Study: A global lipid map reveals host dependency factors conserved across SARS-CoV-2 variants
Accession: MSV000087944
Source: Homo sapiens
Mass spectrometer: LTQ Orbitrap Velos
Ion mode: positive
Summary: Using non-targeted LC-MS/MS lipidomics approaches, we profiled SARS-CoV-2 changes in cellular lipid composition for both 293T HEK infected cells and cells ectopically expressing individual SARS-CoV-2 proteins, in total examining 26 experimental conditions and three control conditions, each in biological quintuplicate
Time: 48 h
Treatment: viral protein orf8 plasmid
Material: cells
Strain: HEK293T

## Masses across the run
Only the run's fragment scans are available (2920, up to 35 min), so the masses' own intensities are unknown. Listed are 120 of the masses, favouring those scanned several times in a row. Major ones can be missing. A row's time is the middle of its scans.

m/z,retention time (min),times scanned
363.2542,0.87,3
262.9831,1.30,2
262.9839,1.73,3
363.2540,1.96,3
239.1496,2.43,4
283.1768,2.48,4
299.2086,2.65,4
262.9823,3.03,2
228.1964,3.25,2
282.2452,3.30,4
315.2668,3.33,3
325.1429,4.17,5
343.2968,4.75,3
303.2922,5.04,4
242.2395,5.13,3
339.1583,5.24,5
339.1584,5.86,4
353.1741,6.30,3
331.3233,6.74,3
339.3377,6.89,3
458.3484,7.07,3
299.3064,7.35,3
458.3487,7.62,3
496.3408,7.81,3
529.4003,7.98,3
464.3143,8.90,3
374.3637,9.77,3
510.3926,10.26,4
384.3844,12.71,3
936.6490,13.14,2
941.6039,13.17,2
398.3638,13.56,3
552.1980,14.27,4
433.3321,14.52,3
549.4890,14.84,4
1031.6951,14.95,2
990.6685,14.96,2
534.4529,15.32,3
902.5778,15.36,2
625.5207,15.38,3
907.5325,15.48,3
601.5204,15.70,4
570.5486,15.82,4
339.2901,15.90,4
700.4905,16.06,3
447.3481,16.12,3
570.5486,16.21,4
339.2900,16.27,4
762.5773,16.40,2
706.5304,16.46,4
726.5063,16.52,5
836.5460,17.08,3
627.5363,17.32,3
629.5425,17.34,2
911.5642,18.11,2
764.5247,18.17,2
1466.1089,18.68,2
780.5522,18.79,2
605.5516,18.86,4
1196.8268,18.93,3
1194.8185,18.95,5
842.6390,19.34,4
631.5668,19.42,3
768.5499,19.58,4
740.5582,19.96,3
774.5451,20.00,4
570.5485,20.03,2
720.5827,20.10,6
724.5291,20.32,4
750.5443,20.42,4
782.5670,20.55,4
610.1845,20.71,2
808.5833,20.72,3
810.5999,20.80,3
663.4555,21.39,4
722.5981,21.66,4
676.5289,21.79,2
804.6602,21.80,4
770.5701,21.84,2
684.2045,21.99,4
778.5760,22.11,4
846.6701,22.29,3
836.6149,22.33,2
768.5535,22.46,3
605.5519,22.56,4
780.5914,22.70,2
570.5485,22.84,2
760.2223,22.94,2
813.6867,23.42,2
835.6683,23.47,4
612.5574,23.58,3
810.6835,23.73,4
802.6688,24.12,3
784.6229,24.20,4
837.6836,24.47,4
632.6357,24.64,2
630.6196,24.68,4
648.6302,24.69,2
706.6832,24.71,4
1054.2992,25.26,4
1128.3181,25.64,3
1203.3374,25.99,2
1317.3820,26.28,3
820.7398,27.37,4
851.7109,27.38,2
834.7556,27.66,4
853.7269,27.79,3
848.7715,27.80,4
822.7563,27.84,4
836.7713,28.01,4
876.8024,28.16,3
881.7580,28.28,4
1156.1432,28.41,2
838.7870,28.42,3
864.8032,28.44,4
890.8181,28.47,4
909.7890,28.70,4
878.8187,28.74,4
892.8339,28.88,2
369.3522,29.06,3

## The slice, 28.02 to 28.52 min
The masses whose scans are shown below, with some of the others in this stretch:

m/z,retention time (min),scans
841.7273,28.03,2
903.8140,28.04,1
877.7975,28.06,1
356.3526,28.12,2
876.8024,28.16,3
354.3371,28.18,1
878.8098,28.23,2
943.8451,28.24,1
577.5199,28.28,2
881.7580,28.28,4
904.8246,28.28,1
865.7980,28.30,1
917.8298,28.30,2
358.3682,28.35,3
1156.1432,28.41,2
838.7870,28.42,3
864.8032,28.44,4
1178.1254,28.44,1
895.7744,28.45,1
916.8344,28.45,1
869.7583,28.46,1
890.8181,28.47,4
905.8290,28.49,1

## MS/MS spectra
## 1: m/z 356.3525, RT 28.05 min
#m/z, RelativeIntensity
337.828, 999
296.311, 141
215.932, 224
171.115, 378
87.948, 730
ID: Composition C22H46NO2+; not identified further. Some main peaks are unassigned, so the spectrum may be mixed.

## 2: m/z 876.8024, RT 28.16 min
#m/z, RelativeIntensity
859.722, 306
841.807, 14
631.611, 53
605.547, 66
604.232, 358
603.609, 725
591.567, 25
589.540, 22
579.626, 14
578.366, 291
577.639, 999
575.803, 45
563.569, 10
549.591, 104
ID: Best ion formula, uncertain: C55H106NO6+.

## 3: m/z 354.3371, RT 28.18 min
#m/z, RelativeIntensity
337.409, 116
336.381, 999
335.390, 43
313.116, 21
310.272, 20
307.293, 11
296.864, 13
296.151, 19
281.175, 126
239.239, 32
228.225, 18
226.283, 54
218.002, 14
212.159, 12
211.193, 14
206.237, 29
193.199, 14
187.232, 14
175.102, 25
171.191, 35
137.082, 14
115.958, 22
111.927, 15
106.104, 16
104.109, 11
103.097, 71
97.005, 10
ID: Best ion formula, uncertain: C22H44NO2+. Some main peaks are unassigned, so the spectrum may be mixed.

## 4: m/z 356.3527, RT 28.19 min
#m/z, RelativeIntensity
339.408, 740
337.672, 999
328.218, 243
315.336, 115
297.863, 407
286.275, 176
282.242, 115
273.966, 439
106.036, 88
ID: Likely formula C22H45NO2 ([M+H]+, ion C22H46NO2+).

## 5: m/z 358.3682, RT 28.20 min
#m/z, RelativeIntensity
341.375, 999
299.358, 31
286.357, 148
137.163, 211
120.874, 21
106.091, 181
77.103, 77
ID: Best ion formula, uncertain: C22H48NO2+. Some main peaks are unassigned, so the spectrum may be mixed.

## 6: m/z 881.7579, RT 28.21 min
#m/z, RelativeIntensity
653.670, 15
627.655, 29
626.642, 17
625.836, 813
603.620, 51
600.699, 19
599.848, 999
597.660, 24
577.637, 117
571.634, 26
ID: Composition C55H102NaO6+; not identified further. A better scan would help confirm this. Some main peaks are unassigned, so the spectrum may be mixed.

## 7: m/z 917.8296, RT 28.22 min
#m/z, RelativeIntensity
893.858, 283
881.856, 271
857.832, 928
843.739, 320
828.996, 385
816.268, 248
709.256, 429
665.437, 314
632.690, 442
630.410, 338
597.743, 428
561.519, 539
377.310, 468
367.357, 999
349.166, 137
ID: Best ion formula, uncertain: C57H109N2O6+. Another ion of the same compound would help confirm this.

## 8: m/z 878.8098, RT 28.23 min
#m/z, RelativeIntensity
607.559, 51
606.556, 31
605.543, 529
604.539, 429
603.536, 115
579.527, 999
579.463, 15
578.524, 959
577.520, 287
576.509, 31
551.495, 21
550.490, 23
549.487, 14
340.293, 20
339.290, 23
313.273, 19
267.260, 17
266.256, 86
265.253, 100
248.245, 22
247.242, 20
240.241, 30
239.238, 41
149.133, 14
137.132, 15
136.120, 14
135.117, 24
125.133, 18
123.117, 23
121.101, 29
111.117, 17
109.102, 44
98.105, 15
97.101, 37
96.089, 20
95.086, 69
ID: Best ion formula, uncertain: C55H106NO6+. What was isolated is the M+2 isotope of that ion.

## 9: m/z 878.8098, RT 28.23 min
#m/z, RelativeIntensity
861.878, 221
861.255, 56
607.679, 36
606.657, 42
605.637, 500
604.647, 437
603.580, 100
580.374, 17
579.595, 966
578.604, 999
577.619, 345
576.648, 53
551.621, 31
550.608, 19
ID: Best ion formula, uncertain: C55H106NO6+. What was isolated is the M+2 isotope of that ion.

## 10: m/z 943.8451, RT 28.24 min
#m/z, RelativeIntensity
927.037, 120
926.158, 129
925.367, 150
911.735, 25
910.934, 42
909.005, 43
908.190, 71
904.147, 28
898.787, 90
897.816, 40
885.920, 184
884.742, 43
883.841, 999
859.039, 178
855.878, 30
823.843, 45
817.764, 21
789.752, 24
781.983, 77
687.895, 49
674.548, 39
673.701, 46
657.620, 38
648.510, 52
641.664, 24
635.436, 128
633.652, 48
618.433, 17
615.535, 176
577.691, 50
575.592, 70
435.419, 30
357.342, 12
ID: Best ion formula, uncertain: C59H111N2O6+. Another ion of the same compound would help confirm this.

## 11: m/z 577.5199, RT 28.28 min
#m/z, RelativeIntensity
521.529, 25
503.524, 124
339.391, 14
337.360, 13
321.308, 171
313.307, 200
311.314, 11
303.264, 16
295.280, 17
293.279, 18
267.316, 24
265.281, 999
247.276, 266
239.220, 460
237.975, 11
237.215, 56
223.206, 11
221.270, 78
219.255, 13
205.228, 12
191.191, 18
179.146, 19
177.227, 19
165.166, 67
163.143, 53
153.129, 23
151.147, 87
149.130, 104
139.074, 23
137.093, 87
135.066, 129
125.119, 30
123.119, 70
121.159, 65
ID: Best ion formula, uncertain: C37H69O4+. Some main peaks are unassigned, so the spectrum may be mixed.

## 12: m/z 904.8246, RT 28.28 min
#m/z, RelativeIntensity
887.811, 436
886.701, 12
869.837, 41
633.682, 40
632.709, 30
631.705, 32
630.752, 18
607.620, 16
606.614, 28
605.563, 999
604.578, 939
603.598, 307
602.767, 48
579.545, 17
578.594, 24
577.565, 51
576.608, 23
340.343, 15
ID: Best ion formula, uncertain: C57H108NO6+. What was isolated is the M+2 isotope of that ion.

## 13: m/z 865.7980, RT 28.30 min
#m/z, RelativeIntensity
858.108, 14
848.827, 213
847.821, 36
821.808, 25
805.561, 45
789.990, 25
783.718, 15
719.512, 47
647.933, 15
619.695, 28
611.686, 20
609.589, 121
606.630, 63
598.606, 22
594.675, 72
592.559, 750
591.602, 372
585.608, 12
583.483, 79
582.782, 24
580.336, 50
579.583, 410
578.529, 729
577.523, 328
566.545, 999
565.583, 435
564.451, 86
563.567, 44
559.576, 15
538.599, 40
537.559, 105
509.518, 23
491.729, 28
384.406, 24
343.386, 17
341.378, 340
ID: Best ion formula, uncertain: C53H105N2O6+. A better scan would help confirm this.

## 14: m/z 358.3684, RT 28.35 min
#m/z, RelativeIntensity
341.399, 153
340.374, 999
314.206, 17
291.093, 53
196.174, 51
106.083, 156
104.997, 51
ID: Composition C22H48NO2+; not identified further. Some main peaks are unassigned, so the spectrum may be mixed.

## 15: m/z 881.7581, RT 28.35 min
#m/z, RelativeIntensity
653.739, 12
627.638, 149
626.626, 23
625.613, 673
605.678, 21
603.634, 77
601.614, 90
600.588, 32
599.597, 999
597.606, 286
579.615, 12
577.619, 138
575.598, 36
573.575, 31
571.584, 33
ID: Likely formula C55H102O6 ([M+Na]+, ion C55H102NaO6+). Class: Glycerolipids. A better scan would help confirm this.

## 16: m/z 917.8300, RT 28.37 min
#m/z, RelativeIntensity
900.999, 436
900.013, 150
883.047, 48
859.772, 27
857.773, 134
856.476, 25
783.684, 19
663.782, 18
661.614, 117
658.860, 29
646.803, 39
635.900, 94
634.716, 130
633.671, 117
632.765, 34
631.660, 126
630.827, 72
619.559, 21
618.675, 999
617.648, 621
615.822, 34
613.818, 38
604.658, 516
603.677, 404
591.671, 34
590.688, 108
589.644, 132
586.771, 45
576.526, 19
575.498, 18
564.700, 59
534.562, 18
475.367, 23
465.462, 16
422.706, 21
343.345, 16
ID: Best ion formula, uncertain: C57H109N2O6+. Another ion of the same compound would help confirm this.

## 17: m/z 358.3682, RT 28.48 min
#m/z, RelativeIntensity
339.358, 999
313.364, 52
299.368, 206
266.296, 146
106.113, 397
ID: Best ion formula, uncertain: C22H48NO2+. Some main peaks are unassigned, so the spectrum may be mixed.

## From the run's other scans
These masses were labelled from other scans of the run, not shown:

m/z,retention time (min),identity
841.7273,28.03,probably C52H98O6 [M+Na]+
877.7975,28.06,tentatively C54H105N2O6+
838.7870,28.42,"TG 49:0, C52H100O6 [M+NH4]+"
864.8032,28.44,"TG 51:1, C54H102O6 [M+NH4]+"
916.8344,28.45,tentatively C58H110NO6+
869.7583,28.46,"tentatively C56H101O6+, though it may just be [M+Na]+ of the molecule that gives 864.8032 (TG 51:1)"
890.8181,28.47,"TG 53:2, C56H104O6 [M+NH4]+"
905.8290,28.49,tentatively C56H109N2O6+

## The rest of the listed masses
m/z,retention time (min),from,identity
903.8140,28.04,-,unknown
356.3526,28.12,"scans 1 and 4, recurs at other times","probably C22H45NO2 [M+H]+ (perhaps background, or a peak's tail)"
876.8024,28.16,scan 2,tentatively C55H106NO6+
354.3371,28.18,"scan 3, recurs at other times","tentatively C22H44NO2+ (the spectrum may be mixed) (perhaps background, or a peak's tail)"
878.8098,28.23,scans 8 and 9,perhaps an isotope peak of C55H106NO6+
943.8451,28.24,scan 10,tentatively C59H111N2O6+
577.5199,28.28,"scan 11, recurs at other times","tentatively C37H69O4+ (the spectrum may be mixed) (perhaps background, or a peak's tail)"
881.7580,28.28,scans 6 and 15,probably C55H102O6 [M+Na]+
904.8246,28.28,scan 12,perhaps an isotope peak of C57H108NO6+
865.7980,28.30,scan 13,tentatively C53H105N2O6+
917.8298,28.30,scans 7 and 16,tentatively C57H109N2O6+
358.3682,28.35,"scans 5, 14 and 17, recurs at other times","tentatively C22H48NO2+ (the spectrum may be mixed) (perhaps background, or a peak's tail)"
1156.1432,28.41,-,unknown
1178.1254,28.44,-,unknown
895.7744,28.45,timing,probably [M+Na]+ of the molecule that gives 890.8181 (TG 53:2)

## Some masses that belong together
- At 28.47 min, 2 masses probably come from one molecule, TG 53:2 (C56H104O6): 890.8181 [M+NH4]+ and 895.7744 [M+Na]+.